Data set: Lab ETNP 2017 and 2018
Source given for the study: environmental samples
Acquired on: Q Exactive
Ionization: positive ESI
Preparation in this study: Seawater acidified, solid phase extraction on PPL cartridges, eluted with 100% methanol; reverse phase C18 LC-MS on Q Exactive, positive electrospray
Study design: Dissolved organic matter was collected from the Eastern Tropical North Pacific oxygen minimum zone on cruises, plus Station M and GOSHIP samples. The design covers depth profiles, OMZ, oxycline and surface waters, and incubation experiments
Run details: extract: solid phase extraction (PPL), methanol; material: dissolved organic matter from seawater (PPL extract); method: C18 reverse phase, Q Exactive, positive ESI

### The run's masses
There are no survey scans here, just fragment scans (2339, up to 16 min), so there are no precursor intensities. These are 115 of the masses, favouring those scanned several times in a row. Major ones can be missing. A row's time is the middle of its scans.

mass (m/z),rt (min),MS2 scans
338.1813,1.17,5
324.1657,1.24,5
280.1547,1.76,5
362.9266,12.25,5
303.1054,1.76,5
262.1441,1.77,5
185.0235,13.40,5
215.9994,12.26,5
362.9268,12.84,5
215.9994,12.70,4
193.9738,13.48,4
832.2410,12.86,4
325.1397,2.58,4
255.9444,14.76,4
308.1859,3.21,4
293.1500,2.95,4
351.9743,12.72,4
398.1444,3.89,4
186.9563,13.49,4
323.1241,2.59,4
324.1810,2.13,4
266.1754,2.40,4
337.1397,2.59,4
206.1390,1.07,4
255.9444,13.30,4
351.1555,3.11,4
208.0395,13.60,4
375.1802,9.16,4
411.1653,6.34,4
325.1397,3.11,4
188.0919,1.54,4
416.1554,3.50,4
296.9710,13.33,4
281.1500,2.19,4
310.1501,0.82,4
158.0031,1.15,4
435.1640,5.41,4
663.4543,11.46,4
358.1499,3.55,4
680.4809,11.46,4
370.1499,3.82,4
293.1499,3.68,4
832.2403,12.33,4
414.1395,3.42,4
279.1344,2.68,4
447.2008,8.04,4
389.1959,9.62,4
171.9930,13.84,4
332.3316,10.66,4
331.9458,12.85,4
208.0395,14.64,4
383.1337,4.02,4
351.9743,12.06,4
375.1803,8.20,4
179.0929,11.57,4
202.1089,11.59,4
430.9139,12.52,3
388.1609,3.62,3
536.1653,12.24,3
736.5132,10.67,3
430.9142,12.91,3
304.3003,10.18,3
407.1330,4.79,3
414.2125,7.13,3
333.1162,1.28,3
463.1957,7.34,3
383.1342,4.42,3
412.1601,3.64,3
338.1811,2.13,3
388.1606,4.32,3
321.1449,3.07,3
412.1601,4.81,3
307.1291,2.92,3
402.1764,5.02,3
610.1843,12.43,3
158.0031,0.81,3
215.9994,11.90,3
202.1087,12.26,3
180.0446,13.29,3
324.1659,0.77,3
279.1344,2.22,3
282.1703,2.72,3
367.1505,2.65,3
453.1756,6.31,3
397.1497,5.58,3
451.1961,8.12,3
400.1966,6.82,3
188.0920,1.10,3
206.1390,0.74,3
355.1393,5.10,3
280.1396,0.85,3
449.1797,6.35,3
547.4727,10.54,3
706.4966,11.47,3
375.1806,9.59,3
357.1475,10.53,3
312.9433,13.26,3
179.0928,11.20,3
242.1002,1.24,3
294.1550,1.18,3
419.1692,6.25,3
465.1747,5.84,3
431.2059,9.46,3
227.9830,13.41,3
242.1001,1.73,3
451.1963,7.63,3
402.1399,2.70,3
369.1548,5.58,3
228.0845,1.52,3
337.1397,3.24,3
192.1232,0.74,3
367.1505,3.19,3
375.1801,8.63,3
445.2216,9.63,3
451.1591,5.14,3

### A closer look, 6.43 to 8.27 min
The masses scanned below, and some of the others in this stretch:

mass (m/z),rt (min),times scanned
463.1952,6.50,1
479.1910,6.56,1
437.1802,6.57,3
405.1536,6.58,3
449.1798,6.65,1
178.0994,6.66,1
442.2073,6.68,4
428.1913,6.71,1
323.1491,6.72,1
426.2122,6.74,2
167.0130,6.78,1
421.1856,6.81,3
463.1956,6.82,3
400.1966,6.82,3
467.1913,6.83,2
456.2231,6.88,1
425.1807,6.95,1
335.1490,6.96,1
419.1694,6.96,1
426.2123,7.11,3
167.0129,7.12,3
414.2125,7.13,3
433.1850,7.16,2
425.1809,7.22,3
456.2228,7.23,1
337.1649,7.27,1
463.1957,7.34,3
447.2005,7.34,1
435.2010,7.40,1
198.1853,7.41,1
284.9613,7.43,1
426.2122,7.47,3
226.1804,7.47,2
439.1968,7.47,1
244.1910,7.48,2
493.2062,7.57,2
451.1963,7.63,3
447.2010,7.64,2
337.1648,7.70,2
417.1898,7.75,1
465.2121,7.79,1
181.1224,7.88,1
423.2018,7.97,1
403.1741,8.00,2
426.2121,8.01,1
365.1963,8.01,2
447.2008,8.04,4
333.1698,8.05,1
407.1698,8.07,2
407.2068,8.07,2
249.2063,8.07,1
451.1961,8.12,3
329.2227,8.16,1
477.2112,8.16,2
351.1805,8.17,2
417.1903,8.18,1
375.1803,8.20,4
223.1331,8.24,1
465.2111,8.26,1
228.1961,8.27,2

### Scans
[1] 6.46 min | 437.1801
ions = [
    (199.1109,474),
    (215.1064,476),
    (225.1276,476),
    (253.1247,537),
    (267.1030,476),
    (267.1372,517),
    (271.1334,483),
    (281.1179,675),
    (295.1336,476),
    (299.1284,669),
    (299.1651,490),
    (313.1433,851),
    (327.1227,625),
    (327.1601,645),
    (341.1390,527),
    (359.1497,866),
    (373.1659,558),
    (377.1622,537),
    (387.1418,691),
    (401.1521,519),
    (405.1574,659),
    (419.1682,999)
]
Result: Likely formula C22H28O9 ([M+H]+, ion C22H29O9+). Confidence 0.95.
Peaks:
- 215.1064: C14H15O2+
- 225.1276: C16H17O+
- 271.1334: C17H19O3+
- 295.1336: C19H19O3+
- 299.1284: C18H19O4+
- 299.1651: C19H23O3+
- 313.1433: C19H21O4+
- 327.1227: C19H19O5+
- 327.1601: C20H23O4+
- 341.1390: C20H21O5+
- 359.1497: C20H23O6+ (C2H6O3 lost)
- 373.1659: C21H25O6+ (CH2O2 + H2O lost)

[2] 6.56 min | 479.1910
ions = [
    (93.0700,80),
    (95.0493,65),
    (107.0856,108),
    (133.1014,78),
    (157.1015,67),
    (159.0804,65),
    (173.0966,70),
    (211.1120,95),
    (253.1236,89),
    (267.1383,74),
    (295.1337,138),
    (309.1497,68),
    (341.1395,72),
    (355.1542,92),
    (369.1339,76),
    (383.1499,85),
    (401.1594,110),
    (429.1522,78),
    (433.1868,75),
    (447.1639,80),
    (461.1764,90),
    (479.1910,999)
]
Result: Ion formula probably C24H31O10+. Confidence 0.84.
Peaks:
- 93.0700: C7H9+
- 95.0493: C6H7O+
- 107.0856: C8H11+
- 133.1014: C10H13+
- 157.1015: C12H13+
- 159.0804: C11H11O+
- 173.0966: C12H13O+
- 211.1120: C15H15O+
- 253.1236: C17H17O2+
- 267.1383: C18H19O2+
- 295.1337: C19H19O3+
- 309.1497: C20H21O3+
- 341.1395: C20H21O5+
- 355.1542: C21H23O5+
- 369.1339: C21H21O6+
- 383.1499: C22H23O6+
- 401.1594: C22H25O7+ (C2H6O3 lost)
- 433.1868: C23H29O8+ (CH2O2 lost)
- 479.1910: precursor

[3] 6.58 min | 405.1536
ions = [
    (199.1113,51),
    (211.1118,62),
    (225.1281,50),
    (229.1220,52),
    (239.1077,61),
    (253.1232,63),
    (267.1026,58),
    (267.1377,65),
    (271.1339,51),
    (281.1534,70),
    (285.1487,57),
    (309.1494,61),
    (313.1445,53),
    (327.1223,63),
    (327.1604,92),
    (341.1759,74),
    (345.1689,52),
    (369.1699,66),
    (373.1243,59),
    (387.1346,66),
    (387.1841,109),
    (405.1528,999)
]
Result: Ion formula probably C21H25O8+. May be an in-source fragment. Confidence 0.86.
Peaks:
- 199.1113: C14H15O+
- 211.1118: C15H15O+
- 225.1281: C16H17O+
- 229.1220: C15H17O2+
- 239.1077: C16H15O2+
- 253.1232: C17H17O2+
- 267.1026: C17H15O3+
- 267.1377: C18H19O2+
- 271.1339: C17H19O3+
- 281.1534: C19H21O2+
- 285.1487: C18H21O3+
- 309.1494: C20H21O3+ (CH4O5 lost)
- 313.1445: C19H21O4+ (C2H4O4 lost)
- 327.1223: C19H19O5+ (C2H6O3 lost)
- 327.1604: C20H23O4+ (CH2O4 lost)
- 405.1528: precursor

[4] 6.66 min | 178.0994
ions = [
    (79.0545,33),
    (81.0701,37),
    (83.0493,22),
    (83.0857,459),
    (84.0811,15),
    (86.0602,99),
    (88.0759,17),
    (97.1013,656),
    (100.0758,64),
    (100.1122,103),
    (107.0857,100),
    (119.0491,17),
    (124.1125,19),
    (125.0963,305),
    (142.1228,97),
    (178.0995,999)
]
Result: Tentatively 8-chlorooctanamide, NC(=O)CCCCCCCCl (C8H16ClNO, [M+H]+). Confidence 0.64. Class: Fatty Acyls.
Chance of each structure for C8H16ClNO [M+H]+:
- 64% 8-chlorooctanamide, NC(=O)CCCCCCCCl
- 36% none of these
Peaks:
- 79.0545: C6H7+
- 81.0701: C6H9+
- 83.0857: C6H11+ (C2H6ClNO lost)
- 86.0602: C4H8NO+ (C4H9Cl lost)
- 97.1013: C7H13+ (CH4ClNO lost)
- 100.0758: C5H10NO+ (C3H7Cl lost)
- 100.1122: C6H14N+ (C2H3ClO lost)
- 142.1228: C8H16NO+ (HCl lost)
- 178.0995: precursor

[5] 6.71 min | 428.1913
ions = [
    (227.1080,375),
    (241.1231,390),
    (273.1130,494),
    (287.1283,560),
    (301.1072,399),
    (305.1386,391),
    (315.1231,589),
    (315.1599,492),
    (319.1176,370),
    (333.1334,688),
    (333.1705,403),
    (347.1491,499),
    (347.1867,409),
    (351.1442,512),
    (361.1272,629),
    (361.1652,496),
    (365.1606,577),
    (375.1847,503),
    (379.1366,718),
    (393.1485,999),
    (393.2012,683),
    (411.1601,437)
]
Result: Likely formula C20H26O9 ([M+NH4]+, ion C20H30NO9+). Confidence 0.95.
Peaks:
- 227.1080: C15H15O2+
- 287.1283: C17H19O4+
- 301.1072: C17H17O5+
- 305.1386: C17H21O5+
- 315.1231: C18H19O5+
- 315.1599: C19H23O4+
- 319.1176: C17H19O6+
- 333.1334: C18H21O6+
- 333.1705: C19H25O5+ (CH5NO4 lost)
- 347.1491: C19H23O6+
- 351.1442: C18H23O7+ (C2H7NO2 lost)
- 365.1606: C19H25O7+ (CH5NO2 lost)

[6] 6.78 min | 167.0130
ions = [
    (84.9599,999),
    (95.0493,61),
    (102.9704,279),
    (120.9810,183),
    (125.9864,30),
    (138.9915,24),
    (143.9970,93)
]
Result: Reads as inorganic or metal-containing ion. Confidence 0.80.

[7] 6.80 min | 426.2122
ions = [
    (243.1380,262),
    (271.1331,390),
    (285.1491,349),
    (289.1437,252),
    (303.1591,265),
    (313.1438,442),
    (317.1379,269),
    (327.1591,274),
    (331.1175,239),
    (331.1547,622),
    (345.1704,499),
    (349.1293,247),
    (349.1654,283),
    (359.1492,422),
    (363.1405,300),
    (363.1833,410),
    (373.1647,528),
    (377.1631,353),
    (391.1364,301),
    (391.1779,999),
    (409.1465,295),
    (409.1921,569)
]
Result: Likely formula C21H28O8 ([M+NH4]+, ion C21H32NO8+). Confidence 0.95.
Peaks:
- 243.1380: C16H19O2+
- 285.1491: C18H21O3+
- 289.1437: C17H21O4+
- 303.1591: C18H23O4+
- 313.1438: C19H21O4+
- 317.1379: C18H21O5+
- 327.1591: C20H23O4+
- 331.1175: C18H19O6+
- 331.1547: C19H23O5+
- 345.1704: C20H25O5+
- 349.1293: C18H21O7+
- 349.1654: C19H25O6+ (C2H7NO2 lost)
- 359.1492: C20H23O6+
- 373.1647: C21H25O6+ (2 H2O + NH3 lost)

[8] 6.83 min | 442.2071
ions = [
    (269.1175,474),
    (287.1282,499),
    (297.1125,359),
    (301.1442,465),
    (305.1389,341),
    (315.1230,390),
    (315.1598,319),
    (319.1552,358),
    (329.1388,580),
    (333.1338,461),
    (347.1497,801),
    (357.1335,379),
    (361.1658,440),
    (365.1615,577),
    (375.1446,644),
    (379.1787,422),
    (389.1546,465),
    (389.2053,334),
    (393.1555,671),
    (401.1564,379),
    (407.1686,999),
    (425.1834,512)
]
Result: Composition C21H32NO9+; not identified further. Confidence 1.00.
Peaks:
- 297.1125: C18H17O4+
- 301.1442: C18H21O4+
- 305.1389: C17H21O5+
- 315.1230: C18H19O5+
- 315.1598: C19H23O4+
- 319.1552: C18H23O5+
- 329.1388: C19H21O5+
- 333.1338: C18H21O6+
- 347.1497: C19H23O6+
- 357.1335: C20H21O6+
- 361.1658: C20H25O6+
- 365.1615: C19H25O7+ (C2H7NO2 lost)
- 375.1446: C20H23O7+
- 389.2053: C18H31NO8+•
- 393.1555: C20H25O8+

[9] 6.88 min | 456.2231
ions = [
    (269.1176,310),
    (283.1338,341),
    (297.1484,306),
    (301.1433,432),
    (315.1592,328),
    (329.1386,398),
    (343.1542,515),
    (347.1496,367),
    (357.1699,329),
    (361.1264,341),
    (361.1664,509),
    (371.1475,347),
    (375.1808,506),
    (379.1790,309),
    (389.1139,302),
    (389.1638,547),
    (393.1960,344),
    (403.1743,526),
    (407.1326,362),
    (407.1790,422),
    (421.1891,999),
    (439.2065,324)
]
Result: Likely formula C22H30O9 ([M+NH4]+, ion C22H34NO9+).

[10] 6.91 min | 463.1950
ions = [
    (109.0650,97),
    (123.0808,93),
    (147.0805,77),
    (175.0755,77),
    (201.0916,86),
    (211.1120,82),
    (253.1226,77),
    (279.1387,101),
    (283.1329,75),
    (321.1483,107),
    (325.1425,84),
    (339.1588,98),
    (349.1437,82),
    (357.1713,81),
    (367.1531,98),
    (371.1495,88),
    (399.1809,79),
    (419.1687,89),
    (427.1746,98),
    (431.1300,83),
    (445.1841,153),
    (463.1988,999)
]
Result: Ion formula probably C24H31O9+. This scan alone may not settle the call. Confidence 0.73.
Peaks:
- 109.0650: C7H9O+
- 123.0808: C8H11O+
- 147.0805: C10H11O+
- 175.0755: C11H11O2+
- 201.0916: C13H13O2+
- 211.1120: C15H15O+
- 253.1226: C17H17O2+
- 279.1387: C19H19O2+
- 283.1329: C18H19O3+
- 321.1483: C21H21O3+
- 339.1588: C21H23O4+
- 349.1437: C22H21O4+
- 357.1713: C21H25O5+
- 371.1495: C21H23O6+ (C3H8O3 lost)
- 399.1809: C23H27O6+ (CH2O2 + H2O lost)
- 427.1746: C24H27O7+ (2 H2O lost)
- 463.1988: precursor

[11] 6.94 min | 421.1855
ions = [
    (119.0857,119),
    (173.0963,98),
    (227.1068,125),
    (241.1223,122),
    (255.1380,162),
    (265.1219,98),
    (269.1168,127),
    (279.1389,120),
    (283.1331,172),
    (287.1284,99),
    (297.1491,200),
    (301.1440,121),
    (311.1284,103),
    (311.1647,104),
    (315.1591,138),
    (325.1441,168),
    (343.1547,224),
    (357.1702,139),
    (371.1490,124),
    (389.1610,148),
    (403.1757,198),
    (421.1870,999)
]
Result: Composition C22H29O8+; not identified further. Confidence 1.00.
Peaks:
- 119.0857: C9H11+
- 173.0963: C12H13O+
- 227.1068: C15H15O2+
- 241.1223: C16H17O2+
- 255.1380: C17H19O2+
- 269.1168: C17H17O3+
- 279.1389: C19H19O2+
- 283.1331: C18H19O3+
- 287.1284: C17H19O4+
- 297.1491: C19H21O3+
- 301.1440: C18H21O4+
- 311.1284: C19H19O4+
- 311.1647: C20H23O3+
- 315.1591: C19H23O4+
- 325.1441: C20H21O4+
- 343.1547: C20H23O5+ (C2H6O3 lost)
- 357.1702: C21H25O5+ (CH2O2 + H2O lost)
- 371.1490: C21H23O6+
- 389.1610: C21H25O7+ (CH4O lost)
- 403.1757: C22H27O7+ (H2O lost)
- 421.1870: precursor

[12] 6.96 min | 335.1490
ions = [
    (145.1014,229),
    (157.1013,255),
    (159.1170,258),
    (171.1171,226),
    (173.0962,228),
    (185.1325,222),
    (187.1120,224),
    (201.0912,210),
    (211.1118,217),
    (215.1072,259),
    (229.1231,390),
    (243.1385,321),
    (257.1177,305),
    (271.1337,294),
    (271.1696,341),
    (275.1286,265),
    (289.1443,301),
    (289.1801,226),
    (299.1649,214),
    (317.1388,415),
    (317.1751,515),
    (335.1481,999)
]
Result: Likely formula C18H22O6 ([M+H]+, ion C18H23O6+). Confidence 0.73.
Peaks:
- 145.1014: C11H13+
- 157.1013: C12H13+
- 159.1170: C12H15+
- 171.1171: C13H15+
- 173.0962: C12H13O+
- 185.1325: C14H17+
- 187.1120: C13H15O+
- 201.0912: C13H13O2+
- 211.1118: C15H15O+
- 215.1072: C14H15O2+
- 229.1231: C15H17O2+
- 243.1385: C16H19O2+ (C2H4O4 lost)
- 257.1177: C16H17O3+ (C2H6O3 lost)
- 271.1337: C17H19O3+ (CH2O2 + H2O lost)
- 275.1286: C16H19O4+ (C2H4O2 lost)
- 289.1443: C17H21O4+ (CH2O2 lost)
- 317.1388: C18H21O5+ (H2O lost)
- 335.1481: precursor

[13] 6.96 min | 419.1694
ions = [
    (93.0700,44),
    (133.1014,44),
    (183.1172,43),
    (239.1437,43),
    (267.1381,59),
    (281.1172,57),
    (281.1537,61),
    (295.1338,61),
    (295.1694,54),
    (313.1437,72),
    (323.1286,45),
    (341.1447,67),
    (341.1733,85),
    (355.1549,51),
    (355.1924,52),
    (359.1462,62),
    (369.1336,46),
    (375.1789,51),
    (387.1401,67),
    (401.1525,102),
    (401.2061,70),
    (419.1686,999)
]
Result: Ion formula probably C22H27O8+. This scan alone may not settle the call. Confidence 0.88.
Peaks:
- 93.0700: C7H9+
- 133.1014: C10H13+
- 183.1172: C14H15+
- 239.1437: C17H19O+
- 267.1381: C18H19O2+
- 281.1172: C18H17O3+
- 281.1537: C19H21O2+
- 295.1338: C19H19O3+
- 295.1694: C20H23O2+
- 313.1437: C19H21O4+
- 323.1286: C20H19O4+
- 355.1549: C21H23O5+ (CH2O2 + H2O lost)
- 369.1336: C21H21O6+
- 419.1686: precursor

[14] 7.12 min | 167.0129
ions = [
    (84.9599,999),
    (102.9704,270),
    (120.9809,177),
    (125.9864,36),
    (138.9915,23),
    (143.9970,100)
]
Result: Reads as inorganic or metal-containing ion. Confidence 0.80.

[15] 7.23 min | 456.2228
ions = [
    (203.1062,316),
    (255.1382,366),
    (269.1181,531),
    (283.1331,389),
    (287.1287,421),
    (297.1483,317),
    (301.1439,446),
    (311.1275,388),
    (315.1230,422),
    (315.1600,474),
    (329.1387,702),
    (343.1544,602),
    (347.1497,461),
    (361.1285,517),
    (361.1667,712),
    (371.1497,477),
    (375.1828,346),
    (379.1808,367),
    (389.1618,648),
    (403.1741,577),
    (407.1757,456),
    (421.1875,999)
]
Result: Likely formula C22H30O9 ([M+NH4]+, ion C22H34NO9+). Confidence 0.96.
Peaks:
- 203.1062: C13H15O2+
- 297.1483: C19H21O3+
- 311.1275: C19H19O4+
- 315.1600: C19H23O4+
- 329.1387: C19H21O5+
- 343.1544: C20H23O5+
- 347.1497: C19H23O6+
- 361.1285: C19H21O7+
- 371.1497: C21H23O6+
- 421.1875: C22H29O8+ (H2O + NH3 lost)

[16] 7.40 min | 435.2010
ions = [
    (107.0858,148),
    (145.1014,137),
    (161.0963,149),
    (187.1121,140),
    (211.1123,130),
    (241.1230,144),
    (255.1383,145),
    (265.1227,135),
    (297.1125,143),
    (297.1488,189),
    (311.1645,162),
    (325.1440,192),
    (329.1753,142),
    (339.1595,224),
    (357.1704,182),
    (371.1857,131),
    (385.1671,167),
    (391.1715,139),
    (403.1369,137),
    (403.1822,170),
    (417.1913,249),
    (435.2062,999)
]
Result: Likely formula C23H30O8 ([M+H]+, ion C23H31O8+). Confidence 0.92. Class: Prenol lipids.
Peaks:
- 107.0858: C8H11+
- 145.1014: C11H13+
- 161.0963: C11H13O+
- 187.1121: C13H15O+
- 211.1123: C15H15O+
- 241.1230: C16H17O2+
- 255.1383: C17H19O2+
- 297.1488: C19H21O3+
- 311.1645: C20H23O3+
- 325.1440: C20H21O4+
- 329.1753: C20H25O4+
- 339.1595: C21H23O4+
- 357.1704: C21H25O5+ (C2H6O3 lost)
- 371.1857: C22H27O5+ (CH2O2 + H2O lost)
- 417.1913: C23H29O7+ (H2O lost)
- 435.2062: precursor

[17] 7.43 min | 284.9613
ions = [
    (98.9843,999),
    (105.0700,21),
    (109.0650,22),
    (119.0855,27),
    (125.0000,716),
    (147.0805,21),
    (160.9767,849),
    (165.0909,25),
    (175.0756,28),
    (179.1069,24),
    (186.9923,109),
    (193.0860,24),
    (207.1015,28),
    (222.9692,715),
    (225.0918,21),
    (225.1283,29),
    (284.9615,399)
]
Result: [M+H]+ of C6H12Cl3O4P. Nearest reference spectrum Tris(2-chloroethyl) phosphate, O=P(OCCCl)(OCCCl)OCCCl; the fit is partial, so an isomer is as likely. Belongs to Organic phosphoric acids and derivatives.

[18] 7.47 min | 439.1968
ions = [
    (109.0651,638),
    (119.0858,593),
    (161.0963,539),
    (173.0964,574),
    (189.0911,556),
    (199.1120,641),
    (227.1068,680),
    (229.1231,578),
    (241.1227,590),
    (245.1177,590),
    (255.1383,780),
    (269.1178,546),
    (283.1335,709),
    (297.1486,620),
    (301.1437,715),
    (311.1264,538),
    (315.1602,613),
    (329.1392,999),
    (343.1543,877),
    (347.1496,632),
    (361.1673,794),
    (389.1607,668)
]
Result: Probably not a sample metabolite as such: calcium adduct ion, CaC18H38NO6Cl+. Confidence 0.61.

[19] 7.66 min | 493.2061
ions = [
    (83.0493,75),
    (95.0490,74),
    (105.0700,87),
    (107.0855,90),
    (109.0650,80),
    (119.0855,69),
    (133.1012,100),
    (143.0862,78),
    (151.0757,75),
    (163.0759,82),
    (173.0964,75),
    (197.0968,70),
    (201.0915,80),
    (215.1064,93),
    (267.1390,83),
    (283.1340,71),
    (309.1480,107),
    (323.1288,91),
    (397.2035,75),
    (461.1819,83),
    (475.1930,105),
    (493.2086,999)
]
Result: Ion formula probably C25H33O10+. This scan alone may not settle the call. Confidence 0.61.
Peaks:
- 83.0493: C5H7O+
- 95.0490: C6H7O+
- 105.0700: C8H9+
- 107.0855: C8H11+
- 109.0650: C7H9O+
- 119.0855: C9H11+
- 133.1012: C10H13+
- 143.0862: C11H11+
- 151.0757: C9H11O2+
- 163.0759: C10H11O2+
- 173.0964: C12H13O+
- 197.0968: C14H13O+
- 201.0915: C13H13O2+
- 215.1064: C14H15O2+
- 267.1390: C18H19O2+
- 283.1340: C18H19O3+
- 309.1480: C20H21O3+
- 461.1819: C24H29O9+ (CH4O lost)
- 493.2086: precursor

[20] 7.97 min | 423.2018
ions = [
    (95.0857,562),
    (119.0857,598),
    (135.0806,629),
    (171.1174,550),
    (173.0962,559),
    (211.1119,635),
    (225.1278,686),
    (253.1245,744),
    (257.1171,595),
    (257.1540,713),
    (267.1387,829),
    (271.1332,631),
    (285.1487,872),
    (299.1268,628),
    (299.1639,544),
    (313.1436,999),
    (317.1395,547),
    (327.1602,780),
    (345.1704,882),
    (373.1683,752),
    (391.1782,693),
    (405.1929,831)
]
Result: Likely formula C22H30O8 ([M+H]+, ion C22H31O8+). Confidence 0.89.
Peaks:
- 95.0857: C7H11+
- 119.0857: C9H11+
- 135.0806: C9H11O+
- 171.1174: C13H15+
- 173.0962: C12H13O+
- 211.1119: C15H15O+
- 225.1278: C16H17O+
- 257.1171: C16H17O3+
- 257.1540: C17H21O2+
- 271.1332: C17H19O3+
- 285.1487: C18H21O3+
- 299.1639: C19H23O3+
- 313.1436: C19H21O4+
- 317.1395: C18H21O5+
- 327.1602: C20H23O4+
- 345.1704: C20H25O5+ (C2H6O3 lost)
- 405.1929: C22H29O7+ (H2O lost)

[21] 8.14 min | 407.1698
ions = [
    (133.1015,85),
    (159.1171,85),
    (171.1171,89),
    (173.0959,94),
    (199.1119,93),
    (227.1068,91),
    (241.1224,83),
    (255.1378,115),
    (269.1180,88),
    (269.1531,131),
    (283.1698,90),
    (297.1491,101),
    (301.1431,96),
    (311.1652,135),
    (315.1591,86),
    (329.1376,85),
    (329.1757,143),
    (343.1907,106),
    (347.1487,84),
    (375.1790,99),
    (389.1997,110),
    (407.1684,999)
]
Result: Likely formula C21H26O8 ([M+H]+, ion C21H27O8+). Confidence 0.84.
Chance of each structure for C21H26O8 [M+H]+:
- 27% Ailantinol A, COC(=O)C(C)C1CC(=O)OC2CC3C(C)=CC(=O)C(O)C3(C)C3C(=O)OCC213
- 5% COC(=O)CC1C(C)C(=O)OC2CC3C(C)=CC(=O)C(O)C3(C)C3C(=O)OCC213
- 68% none of these
Peaks:
- 133.1015: C10H13+
- 159.1171: C12H15+
- 171.1171: C13H15+
- 173.0959: C12H13O+
- 199.1119: C14H15O+
- 227.1068: C15H15O2+
- 241.1224: C16H17O2+
- 255.1378: C17H19O2+
- 269.1180: C17H17O3+
- 269.1531: C18H21O2+
- 283.1698: C19H23O2+
- 297.1491: C19H21O3+
- 301.1431: C18H21O4+
- 311.1652: C20H23O3+ (CH4O5 lost)
- 315.1591: C19H23O4+ (C2H4O4 lost)
- 329.1757: C20H25O4+ (CH2O4 lost)
- 347.1487: C19H23O6+ (C2H4O2 lost)
- 407.1684: precursor

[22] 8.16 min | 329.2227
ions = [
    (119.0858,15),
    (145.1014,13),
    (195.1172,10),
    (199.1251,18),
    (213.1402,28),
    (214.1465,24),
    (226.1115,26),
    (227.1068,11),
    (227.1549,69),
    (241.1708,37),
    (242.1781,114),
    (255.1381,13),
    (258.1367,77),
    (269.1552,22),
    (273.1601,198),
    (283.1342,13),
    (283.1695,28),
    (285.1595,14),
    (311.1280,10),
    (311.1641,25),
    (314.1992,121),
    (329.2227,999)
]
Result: Likely formula C20H28N2O2 ([M+H]+, ion C20H29N2O2+). Confidence 0.71.
Peaks:
- 119.0858: C9H11+
- 145.1014: C11H13+
- 195.1172: C15H15+
- 214.1465: C14H18N2+•
- 227.1068: C15H15O2+
- 227.1549: C15H19N2+
- 241.1708: C16H21N2+ (C4H8O2 lost)
- 242.1781: C16H22N2+•
- 255.1381: C17H19O2+ (C3H10N2 lost)
- 258.1367: C15H18N2O2+•
- 273.1601: C16H21N2O2+ (C4H8 lost)
- 283.1695: C19H23O2+ (CH6N2 lost)
- 285.1595: C17H21N2O2+ (C3H8 lost)
- 314.1992: C19H26N2O2+•
- 329.2227: precursor

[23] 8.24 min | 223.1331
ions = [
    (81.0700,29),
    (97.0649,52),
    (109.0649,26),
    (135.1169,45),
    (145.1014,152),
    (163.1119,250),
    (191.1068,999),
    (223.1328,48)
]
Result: Composition C13H19O3+; not identified further. Confidence 1.00.
Peaks:
- 97.0649: C6H9O+
- 135.1169: C10H15+ (C3H4O3 lost)
- 145.1014: C11H13+ (C2H6O3 lost)
- 163.1119: C11H15O+ (C2H4O2 lost)
- 191.1068: C12H15O2+ (CH4O lost)
- 223.1328: precursor

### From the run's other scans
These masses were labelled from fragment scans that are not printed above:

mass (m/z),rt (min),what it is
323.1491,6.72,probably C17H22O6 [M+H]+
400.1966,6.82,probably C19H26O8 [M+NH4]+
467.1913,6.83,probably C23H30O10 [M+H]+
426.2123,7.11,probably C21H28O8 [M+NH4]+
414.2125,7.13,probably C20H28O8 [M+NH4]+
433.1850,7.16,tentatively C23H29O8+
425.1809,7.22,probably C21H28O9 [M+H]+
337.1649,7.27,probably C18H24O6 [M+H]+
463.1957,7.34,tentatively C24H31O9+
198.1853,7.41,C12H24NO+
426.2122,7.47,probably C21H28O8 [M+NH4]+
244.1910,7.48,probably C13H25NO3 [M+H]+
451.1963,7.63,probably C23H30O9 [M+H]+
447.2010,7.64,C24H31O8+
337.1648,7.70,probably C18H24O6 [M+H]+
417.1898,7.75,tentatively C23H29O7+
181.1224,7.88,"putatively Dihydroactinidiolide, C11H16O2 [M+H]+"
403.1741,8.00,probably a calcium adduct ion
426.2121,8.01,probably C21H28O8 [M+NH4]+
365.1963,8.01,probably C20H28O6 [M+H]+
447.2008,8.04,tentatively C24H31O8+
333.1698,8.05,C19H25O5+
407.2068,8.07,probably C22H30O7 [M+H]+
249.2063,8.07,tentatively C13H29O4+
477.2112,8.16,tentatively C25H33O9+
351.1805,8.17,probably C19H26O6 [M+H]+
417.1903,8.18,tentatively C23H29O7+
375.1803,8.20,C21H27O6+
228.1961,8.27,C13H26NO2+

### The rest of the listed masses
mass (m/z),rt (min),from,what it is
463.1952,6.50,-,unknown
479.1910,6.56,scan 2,tentatively C24H31O10+
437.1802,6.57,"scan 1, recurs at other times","probably C22H28O9 [M+H]+ (perhaps background, or a peak's tail)"
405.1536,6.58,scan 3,tentatively C21H25O8+
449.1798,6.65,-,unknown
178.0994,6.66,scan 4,"tentatively 8-chlorooctanamide, C8H16ClNO [M+H]+"
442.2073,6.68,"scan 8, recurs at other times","C21H32NO9+ (perhaps background, or a peak's tail)"
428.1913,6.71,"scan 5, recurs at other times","probably C20H26O9 [M+NH4]+ (perhaps background, or a peak's tail)"
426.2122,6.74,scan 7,probably C21H28O8 [M+NH4]+
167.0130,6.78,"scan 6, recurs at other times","probably an inorganic or metal-containing ion (perhaps background, or a peak's tail)"
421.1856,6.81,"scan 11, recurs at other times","C22H29O8+ (perhaps background, or a peak's tail)"
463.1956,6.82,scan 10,tentatively C24H31O9+
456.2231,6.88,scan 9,probably C22H30O9 [M+NH4]+
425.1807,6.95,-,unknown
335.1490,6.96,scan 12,probably C18H22O6 [M+H]+
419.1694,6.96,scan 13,tentatively C22H27O8+
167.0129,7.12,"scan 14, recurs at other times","probably an inorganic or metal-containing ion (perhaps background, or a peak's tail)"
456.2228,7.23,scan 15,probably C22H30O9 [M+NH4]+
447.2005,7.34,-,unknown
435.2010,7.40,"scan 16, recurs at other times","probably C23H30O8 [M+H]+ (perhaps background, or a peak's tail)"
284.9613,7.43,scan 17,"tentatively Tris(2-chloroethyl) phosphate or an isomer, C6H12Cl3O4P [M+H]+, usually a lab contaminant"
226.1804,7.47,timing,probably [M+H-H2O]+ of the molecule that gives 244.1910 (C13H25NO3)
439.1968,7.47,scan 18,probably a calcium adduct ion
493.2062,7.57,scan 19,tentatively C25H33O10+
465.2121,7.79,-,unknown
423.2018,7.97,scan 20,probably C22H30O8 [M+H]+
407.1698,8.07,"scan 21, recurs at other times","probably C21H26O8 [M+H]+ (perhaps background, or a peak's tail)"
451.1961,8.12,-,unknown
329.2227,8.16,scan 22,probably C20H28N2O2 [M+H]+
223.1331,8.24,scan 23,C13H19O3+
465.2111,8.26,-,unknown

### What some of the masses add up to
- At 7.48 min, 2 masses probably come from one molecule, C13H25NO3: 244.1910 [M+H]+ and 226.1804 [M+H-H2O]+.